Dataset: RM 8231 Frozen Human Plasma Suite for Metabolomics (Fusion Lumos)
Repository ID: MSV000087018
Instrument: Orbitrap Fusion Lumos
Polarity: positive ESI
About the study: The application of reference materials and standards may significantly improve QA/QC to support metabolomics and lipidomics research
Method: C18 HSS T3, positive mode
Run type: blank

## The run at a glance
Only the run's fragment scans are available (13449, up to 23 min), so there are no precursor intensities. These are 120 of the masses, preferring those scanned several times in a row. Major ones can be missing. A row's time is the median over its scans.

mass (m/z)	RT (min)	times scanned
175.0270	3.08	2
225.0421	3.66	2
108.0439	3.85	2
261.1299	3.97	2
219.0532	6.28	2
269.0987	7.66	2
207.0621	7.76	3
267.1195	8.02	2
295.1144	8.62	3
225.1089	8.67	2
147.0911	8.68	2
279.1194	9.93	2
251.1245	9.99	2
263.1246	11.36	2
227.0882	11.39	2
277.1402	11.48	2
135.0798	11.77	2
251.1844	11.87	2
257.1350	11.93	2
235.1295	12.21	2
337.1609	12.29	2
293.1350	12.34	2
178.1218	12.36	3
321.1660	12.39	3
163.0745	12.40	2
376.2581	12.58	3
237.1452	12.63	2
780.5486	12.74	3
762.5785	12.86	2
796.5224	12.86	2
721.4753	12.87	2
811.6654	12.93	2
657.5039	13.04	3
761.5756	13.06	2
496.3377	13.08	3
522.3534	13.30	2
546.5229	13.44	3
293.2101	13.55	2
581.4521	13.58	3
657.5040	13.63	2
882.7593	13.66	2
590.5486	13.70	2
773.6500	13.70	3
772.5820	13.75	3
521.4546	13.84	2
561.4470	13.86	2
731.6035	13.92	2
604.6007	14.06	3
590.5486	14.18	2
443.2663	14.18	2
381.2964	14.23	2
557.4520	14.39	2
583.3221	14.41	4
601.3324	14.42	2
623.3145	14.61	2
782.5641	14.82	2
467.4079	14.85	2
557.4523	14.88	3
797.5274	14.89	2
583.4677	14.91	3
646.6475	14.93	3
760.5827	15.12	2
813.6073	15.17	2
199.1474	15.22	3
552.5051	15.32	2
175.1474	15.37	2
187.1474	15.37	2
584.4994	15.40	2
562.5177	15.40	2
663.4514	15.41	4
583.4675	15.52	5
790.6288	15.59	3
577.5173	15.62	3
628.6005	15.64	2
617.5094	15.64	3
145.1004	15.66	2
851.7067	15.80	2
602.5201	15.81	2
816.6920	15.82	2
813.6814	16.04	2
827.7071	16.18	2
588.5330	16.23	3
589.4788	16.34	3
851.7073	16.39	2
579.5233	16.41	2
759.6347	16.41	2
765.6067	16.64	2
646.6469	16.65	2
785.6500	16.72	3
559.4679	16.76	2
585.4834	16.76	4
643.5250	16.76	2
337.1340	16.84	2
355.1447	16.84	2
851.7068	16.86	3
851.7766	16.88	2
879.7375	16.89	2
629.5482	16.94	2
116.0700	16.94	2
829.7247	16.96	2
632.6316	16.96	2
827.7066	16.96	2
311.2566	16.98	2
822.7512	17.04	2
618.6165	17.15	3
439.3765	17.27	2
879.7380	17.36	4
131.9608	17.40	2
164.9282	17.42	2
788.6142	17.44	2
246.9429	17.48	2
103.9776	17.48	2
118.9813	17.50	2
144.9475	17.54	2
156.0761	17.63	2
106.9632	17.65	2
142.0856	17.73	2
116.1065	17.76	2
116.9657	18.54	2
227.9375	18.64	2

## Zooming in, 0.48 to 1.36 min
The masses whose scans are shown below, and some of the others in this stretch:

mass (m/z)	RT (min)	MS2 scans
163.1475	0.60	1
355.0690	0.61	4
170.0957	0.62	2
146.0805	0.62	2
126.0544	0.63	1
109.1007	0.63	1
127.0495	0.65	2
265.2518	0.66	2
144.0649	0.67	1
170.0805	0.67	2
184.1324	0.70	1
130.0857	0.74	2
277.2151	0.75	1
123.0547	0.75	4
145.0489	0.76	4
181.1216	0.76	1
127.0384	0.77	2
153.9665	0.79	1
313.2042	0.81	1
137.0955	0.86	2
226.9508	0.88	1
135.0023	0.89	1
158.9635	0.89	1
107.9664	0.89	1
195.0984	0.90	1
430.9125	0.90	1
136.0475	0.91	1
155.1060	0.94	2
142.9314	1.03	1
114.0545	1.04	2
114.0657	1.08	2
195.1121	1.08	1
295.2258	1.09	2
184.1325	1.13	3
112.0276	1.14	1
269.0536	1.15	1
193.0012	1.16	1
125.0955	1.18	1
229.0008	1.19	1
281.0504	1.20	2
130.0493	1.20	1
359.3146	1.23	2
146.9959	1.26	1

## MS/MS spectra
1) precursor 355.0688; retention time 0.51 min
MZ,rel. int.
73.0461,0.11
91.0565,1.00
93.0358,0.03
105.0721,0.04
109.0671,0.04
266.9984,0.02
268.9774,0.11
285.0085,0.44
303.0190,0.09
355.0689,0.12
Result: Reads as siloxane background ion.

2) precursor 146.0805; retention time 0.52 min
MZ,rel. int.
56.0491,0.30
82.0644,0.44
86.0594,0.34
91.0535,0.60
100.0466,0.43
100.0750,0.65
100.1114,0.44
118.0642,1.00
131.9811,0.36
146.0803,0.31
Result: Composition C6H12NO3+; not identified further.

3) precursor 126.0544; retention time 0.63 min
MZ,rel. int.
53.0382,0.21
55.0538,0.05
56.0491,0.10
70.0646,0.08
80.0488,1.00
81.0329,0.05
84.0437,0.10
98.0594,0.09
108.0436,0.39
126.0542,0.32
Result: Likely formula C6H7NO2 ([M+H]+, ion C6H8NO2+).
Chance of each structure for C6H7NO2 [M+H]+: 4-Aminocatechol, Nc1ccc(O)c(O)c1 (11%); 4-iminocyclohexa-1,5-diene-1,3-diol, N=C1C=CC(O)=CC1O (4%); 3-aminobenzene-1,2-diol, Nc1cccc(O)c1O (3%); something else (82%)
Annotated peaks: 126.0542: C6H8NO2+ (precursor); 108.0436: C6H6NO+; 98.0594: C5H8NO+; 84.0437: C4H6NO+; 81.0329: C5H5O+; 80.0488: C5H6N+; 70.0646: C4H8N+; 56.0491: C3H6N+; 55.0538: C4H7+; 53.0382: C4H5+

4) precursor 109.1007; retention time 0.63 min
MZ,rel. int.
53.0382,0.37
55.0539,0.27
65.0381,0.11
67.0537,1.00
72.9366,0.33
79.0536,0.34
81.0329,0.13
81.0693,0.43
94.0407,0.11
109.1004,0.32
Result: Composition C8H13+; not identified further.
Annotated peaks: 109.1004: C8H13+ (precursor); 81.0693: C6H9+; 79.0536: C6H7+; 67.0537: C5H7+; 65.0381: C5H5+; 55.0539: C4H7+; 53.0382: C4H5+

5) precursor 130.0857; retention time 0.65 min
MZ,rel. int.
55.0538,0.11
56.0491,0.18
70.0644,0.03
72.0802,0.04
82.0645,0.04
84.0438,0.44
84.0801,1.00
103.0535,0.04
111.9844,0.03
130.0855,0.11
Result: Composition C6H12NO2+; not identified further.
Annotated peaks: 130.0855: C6H12NO2+ (precursor); 84.0801: C5H10N+; 84.0438: C4H6NO+; 72.0802: C4H10N+; 56.0491: C3H6N+; 55.0538: C4H7+

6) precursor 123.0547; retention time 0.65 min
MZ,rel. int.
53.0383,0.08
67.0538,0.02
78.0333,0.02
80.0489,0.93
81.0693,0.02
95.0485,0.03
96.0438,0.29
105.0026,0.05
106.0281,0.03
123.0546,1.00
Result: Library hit: Nicotinamide; C6H6N2O; [M+H]+; NC(=O)c1cccnc1.
Annotated peaks: 123.0546: C6H7N2O+ (precursor); 106.0281: C6H4NO+; 96.0438: C5H6NO+; 80.0489: C5H6N+; 78.0333: C5H4N+; 53.0383: C4H5+

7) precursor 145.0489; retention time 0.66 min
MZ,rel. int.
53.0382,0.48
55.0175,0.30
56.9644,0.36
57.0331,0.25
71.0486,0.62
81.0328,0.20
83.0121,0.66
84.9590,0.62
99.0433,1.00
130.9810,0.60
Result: Composition C6H9O4+; not identified further.
Annotated peaks: 99.0433: C5H7O2+; 83.0121: C4H3O2+; 81.0328: C5H5O+; 71.0486: C4H7O+; 57.0331: C3H5O+; 55.0175: C3H3O+; 53.0382: C4H5+

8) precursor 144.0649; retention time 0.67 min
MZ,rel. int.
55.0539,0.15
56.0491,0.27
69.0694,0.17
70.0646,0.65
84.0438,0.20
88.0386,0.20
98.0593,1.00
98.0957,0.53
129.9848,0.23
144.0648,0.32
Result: Composition C6H10NO3+; not identified further.
Annotated peaks: 144.0648: C6H10NO3+ (precursor); 98.0593: C5H8NO+; 88.0386: C3H6NO2+; 84.0438: C4H6NO+; 70.0646: C4H8N+; 69.0694: C5H9+; 56.0491: C3H6N+; 55.0539: C4H7+

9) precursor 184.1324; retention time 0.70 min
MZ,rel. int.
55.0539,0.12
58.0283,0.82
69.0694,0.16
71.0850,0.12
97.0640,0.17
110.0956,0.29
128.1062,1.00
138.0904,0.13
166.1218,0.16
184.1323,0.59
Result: Composition C10H18NO2+; not identified further.
Annotated peaks: 184.1323: C10H18NO2+ (precursor); 166.1218: C10H16NO+; 138.0904: C8H12NO+; 128.1062: C7H14NO+; 110.0956: C7H12N+; 97.0640: C6H9O+; 71.0850: C5H11+; 69.0694: C5H9+; 58.0283: C2H4NO+; 55.0539: C4H7+

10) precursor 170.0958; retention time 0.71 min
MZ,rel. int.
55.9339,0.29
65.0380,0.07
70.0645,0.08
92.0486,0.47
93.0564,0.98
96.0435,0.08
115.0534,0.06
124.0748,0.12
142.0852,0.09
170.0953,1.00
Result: Composition C12H12N+; not identified further. Likely class: Benzene and substituted derivatives.
Annotated peaks: 170.0953: C12H12N+ (precursor); 115.0534: C9H7+; 93.0564: C6H7N+•; 92.0486: C6H6N+; 70.0645: C4H8N+; 65.0380: C5H5+

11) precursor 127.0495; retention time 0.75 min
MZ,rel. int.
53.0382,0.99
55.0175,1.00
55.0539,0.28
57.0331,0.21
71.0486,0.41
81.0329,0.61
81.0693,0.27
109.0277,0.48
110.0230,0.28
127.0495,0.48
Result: Composition C5H7N2O2+; not identified further.
Annotated peaks: 127.0495: C5H7N2O2+ (precursor); 110.0230: C5H4NO2+; 71.0486: C4H7O+; 57.0331: C3H5O+; 55.0539: C4H7+; 55.0175: C3H3O+; 53.0382: C4H5+

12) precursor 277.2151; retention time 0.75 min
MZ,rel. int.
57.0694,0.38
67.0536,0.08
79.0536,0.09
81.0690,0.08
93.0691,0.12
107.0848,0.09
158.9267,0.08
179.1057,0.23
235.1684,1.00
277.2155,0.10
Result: Composition C18H29O2+; not identified further.
Annotated peaks: 277.2155: C18H29O2+ (precursor); 235.1684: C15H23O2+; 179.1057: C11H15O2+; 107.0848: C8H11+; 93.0691: C7H9+; 81.0690: C6H9+; 79.0536: C6H7+; 67.0536: C5H7+; 57.0694: C4H9+

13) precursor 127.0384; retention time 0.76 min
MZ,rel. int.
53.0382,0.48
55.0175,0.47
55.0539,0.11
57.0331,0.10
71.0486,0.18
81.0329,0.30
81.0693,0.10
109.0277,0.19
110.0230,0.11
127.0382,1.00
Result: Composition C6H7O3+; not identified further.
Annotated peaks: 127.0382: C6H7O3+ (precursor); 109.0277: C6H5O2+; 81.0329: C5H5O+; 71.0486: C4H7O+; 57.0331: C3H5O+; 55.0539: C4H7+; 55.0175: C3H3O+; 53.0382: C4H5+

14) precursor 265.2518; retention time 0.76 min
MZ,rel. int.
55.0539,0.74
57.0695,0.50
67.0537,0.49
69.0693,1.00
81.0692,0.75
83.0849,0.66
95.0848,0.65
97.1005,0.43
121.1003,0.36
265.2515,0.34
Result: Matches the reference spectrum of FA 18:1: C18H34O2, ion [M+H-H2O]+.
Annotated peaks: 265.2515: C18H33O+ (precursor); 121.1003: C9H13+; 97.1005: C7H13+; 95.0848: C7H11+; 83.0849: C6H11+; 81.0692: C6H9+; 69.0693: C5H9+; 67.0537: C5H7+; 57.0695: C4H9+; 55.0539: C4H7+

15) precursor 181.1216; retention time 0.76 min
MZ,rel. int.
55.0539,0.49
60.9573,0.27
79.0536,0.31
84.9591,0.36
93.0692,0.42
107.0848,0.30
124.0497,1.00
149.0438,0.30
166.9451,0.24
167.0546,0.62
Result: Best ion formula, uncertain: C11H17O2+. The call may need more than this one scan.

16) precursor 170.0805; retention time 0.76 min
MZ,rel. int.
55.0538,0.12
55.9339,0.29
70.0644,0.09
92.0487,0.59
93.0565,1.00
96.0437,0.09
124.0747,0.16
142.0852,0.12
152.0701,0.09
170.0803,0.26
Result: Likely formula C8H11NO3 ([M+H]+, ion C8H12NO3+).
Chance of each structure for C8H11NO3 [M+H]+: pyridoxine, Cc1ncc(CO)c(CO)c1O (12%); 2-hydroxy-1-[1-(2-hydroxyethyl)pyrrol-2-yl]ethanone, O=C(CO)c1cccn1CCO (6%); 7-(hydroxymethyl)-2,3-dihydro-1H-pyrrolizine-1,2-diol, OCc1ccn2c1C(O)C(O)C2 (4%); something else (78%)
Annotated peaks: 170.0803: C8H12NO3+ (precursor); 152.0701: C8H10NO2+; 142.0852: C7H12NO2+; 124.0747: C7H10NO+; 96.0437: C5H6NO+; 93.0565: C6H7N+•; 92.0487: C6H6N+; 70.0644: C4H8N+; 55.0538: C4H7+

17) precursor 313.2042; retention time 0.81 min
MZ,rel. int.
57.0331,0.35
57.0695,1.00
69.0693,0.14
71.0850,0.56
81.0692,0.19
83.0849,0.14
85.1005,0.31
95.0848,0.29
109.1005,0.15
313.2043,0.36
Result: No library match. Formula candidates: C15H29N4OS+ 0.10. By mass alone: 109.1005 C8H13+, 95.0848 C7H11+, 85.1005 C6H13+, 83.0849 C6H11+, 81.0692 C6H9+, 71.0850 C5H11+, 69.0693 C5H9+, 57.0695 C4H9+, 57.0331 C3H5O+.

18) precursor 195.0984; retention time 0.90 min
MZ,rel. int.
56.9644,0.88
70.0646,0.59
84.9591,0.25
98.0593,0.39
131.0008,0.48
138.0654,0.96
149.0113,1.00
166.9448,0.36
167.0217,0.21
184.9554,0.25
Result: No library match. No confident formula. By mass alone: 138.0654 C6H8N3O+, 70.0646 C4H8N+. Commonly read as 70.0646 (proline immonium), though other structures fit.

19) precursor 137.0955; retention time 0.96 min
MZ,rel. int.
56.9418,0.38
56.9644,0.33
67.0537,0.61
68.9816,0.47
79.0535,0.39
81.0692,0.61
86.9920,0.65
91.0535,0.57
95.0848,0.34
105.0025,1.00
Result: Best ion formula, uncertain: C9H13O+.

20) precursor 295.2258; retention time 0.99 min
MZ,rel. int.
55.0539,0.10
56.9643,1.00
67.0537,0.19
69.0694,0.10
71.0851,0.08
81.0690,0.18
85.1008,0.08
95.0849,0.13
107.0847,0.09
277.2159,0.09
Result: Composition C18H31O3+; not identified further. Much of the strong signal is not assigned to this ion.

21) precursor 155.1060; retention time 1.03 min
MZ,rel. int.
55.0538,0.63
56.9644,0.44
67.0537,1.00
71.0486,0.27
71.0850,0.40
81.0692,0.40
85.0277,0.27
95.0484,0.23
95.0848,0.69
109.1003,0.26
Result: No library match. No confident formula. Mass differences fit CH2O2 to 109.1003, C2H4O2 to 95.0848. By mass alone: 109.1003 C8H13+, 95.0848 C7H11+, 95.0484 C6H7O+, 85.0277 C4H5O2+, 81.0692 C6H9+, 71.0850 C5H11+, 71.0486 C4H7O+, 67.0537 C5H7+, 55.0538 C4H7+.

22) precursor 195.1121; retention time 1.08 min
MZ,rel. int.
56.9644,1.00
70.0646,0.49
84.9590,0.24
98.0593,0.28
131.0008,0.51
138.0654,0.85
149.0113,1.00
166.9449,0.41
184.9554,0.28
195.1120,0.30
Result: Best ion formula, uncertain: C10H15N2O2+. Much of the strong signal is not assigned to this ion.

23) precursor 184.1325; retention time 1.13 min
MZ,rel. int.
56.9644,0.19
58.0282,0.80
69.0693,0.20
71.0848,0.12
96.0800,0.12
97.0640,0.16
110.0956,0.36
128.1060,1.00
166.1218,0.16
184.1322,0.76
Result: [M+H]+ of C10H17NO2; best candidate, uncertain: Methyprylon, CCC1(CC)C(=O)NCC(C)C1=O.
Chance of each structure for C10H17NO2 [M+H]+: Methyprylon, CCC1(CC)C(=O)NCC(C)C1=O (51%); something else (49%)
Annotated peaks: 184.1322: C10H18NO2+ (precursor); 166.1218: C10H16NO+; 128.1060: C7H14NO+; 110.0956: C7H12N+; 97.0640: C6H9O+; 96.0800: C6H10N+; 71.0848: C5H11+; 69.0693: C5H9+; 58.0282: C2H4NO+

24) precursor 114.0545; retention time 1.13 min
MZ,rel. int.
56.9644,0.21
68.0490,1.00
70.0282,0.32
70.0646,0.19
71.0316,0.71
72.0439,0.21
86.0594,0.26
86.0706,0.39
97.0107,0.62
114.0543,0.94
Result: Likely formula C5H7NO2 ([M+H]+, ion C5H8NO2+).

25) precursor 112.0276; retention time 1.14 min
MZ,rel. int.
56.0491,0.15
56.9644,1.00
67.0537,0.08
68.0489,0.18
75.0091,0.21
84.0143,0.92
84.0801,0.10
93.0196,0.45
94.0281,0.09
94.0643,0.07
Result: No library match. No confident formula.

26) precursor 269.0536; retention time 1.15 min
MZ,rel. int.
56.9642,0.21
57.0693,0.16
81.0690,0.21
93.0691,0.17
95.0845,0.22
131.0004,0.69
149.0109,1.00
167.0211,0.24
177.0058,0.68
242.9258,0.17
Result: Reads as metal adduct ion.

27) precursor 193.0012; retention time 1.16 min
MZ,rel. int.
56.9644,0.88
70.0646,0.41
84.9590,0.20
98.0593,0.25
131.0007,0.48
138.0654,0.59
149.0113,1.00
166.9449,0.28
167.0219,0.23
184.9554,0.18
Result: Probably not a sample metabolite as such: calcium adduct ion, CaC4H9O6+. A better scan would help confirm this.

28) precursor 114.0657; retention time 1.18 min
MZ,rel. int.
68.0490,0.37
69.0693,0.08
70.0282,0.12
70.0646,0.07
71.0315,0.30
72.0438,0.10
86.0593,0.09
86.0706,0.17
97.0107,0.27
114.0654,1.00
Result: Likely formula C4H7N3O ([M+H]+, ion C4H8N3O+).

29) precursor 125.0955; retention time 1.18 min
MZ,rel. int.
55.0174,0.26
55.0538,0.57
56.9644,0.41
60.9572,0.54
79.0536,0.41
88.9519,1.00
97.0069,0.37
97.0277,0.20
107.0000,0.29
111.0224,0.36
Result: Best ion formula, uncertain: C8H13O+. Much of the strong signal is not assigned to this ion.

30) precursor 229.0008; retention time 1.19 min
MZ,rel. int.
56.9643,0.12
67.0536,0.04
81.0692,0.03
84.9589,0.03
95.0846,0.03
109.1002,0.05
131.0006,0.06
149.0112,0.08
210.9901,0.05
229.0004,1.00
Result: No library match. No confident formula. Mass differences fit H2O to 210.9901.

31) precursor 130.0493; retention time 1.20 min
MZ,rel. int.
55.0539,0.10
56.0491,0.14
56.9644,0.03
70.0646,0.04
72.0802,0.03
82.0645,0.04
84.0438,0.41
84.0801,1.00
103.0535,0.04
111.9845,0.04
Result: Likely formula C5H7NO3 ([M+H]+, ion C5H8NO3+). Much of the strong signal is not assigned to this ion.

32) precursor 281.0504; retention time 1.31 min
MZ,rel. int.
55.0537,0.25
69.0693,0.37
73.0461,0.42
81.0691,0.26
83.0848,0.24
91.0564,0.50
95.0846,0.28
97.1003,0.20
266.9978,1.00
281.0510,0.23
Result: Reads as siloxane background ion.

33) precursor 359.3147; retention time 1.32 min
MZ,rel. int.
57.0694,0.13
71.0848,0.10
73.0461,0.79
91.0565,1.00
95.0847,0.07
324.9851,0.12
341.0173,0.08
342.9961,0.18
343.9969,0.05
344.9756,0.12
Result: Composition C21H43O4+; not identified further. Much of the strong signal is not assigned to this ion.

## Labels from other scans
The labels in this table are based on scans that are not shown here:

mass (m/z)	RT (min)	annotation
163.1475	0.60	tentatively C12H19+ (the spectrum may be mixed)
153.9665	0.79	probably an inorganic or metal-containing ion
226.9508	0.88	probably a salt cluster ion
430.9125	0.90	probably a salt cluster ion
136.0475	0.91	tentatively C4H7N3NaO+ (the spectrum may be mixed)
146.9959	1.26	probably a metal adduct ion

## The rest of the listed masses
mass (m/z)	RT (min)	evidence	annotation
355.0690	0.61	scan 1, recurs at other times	probably a siloxane background ion (perhaps background, or a peak's tail)
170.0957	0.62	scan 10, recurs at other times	C12H12N+ (perhaps background, or a peak's tail)
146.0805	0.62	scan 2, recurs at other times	probably C6H12NO3+ (perhaps background, or a peak's tail)
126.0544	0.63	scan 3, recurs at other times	probably C6H7NO2 [M+H]+ (perhaps background, or a peak's tail)
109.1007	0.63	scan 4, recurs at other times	C8H13+ (perhaps background, or a peak's tail)
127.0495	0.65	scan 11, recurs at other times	C5H7N2O2+ (perhaps background, or a peak's tail)
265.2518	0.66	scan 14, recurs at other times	putatively FA 18:1, C18H34O2 [M+H-H2O]+ (perhaps background, or a peak's tail)
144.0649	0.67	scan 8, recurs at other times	C6H10NO3+ (perhaps background, or a peak's tail)
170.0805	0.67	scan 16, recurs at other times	probably C8H11NO3 [M+H]+ (perhaps background, or a peak's tail)
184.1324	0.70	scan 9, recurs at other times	C10H18NO2+ (perhaps background, or a peak's tail)
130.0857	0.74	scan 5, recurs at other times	C6H12NO2+ (perhaps background, or a peak's tail)
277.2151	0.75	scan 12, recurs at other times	C18H29O2+ (perhaps background, or a peak's tail)
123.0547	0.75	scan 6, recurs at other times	putatively Nicotinamide, C6H6N2O [M+H]+ (perhaps background, or a peak's tail)
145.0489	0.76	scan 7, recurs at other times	C6H9O4+ (perhaps background, or a peak's tail)
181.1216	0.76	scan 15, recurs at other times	tentatively C11H17O2+ (perhaps background, or a peak's tail)
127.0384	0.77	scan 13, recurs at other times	C6H7O3+ (perhaps background, or a peak's tail)
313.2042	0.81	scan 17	no label
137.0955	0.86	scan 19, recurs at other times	tentatively C9H13O+ (perhaps background, or a peak's tail)
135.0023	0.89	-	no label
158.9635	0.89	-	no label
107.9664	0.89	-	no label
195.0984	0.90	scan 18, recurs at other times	no label (perhaps background, or a peak's tail)
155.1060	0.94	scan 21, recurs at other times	no label (perhaps background, or a peak's tail)
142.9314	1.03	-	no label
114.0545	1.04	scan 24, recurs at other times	probably C5H7NO2 [M+H]+ (perhaps background, or a peak's tail)
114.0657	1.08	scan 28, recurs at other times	probably C4H7N3O [M+H]+ (perhaps background, or a peak's tail)
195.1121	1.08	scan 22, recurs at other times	tentatively C10H15N2O2+ (the spectrum may be mixed) (perhaps background, or a peak's tail)
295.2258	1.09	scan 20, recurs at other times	probably C18H31O3+ (the spectrum may be mixed) (perhaps background, or a peak's tail)
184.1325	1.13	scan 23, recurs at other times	tentatively Methyprylon, C10H17NO2 [M+H]+ (perhaps background, or a peak's tail)
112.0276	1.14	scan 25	no label
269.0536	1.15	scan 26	probably a metal adduct ion
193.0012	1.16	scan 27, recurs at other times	probably a calcium adduct ion (perhaps background, or a peak's tail)
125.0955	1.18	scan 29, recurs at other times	tentatively C8H13O+ (the spectrum may be mixed) (perhaps background, or a peak's tail)
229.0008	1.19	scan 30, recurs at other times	no label (perhaps background, or a peak's tail)
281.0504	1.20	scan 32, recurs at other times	probably a siloxane background ion (perhaps background, or a peak's tail)
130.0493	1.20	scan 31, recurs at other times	probably C5H7NO3 [M+H]+ (the spectrum may be mixed) (perhaps background, or a peak's tail)
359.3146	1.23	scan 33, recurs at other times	probably C21H43O4+ (the spectrum may be mixed) (perhaps background, or a peak's tail)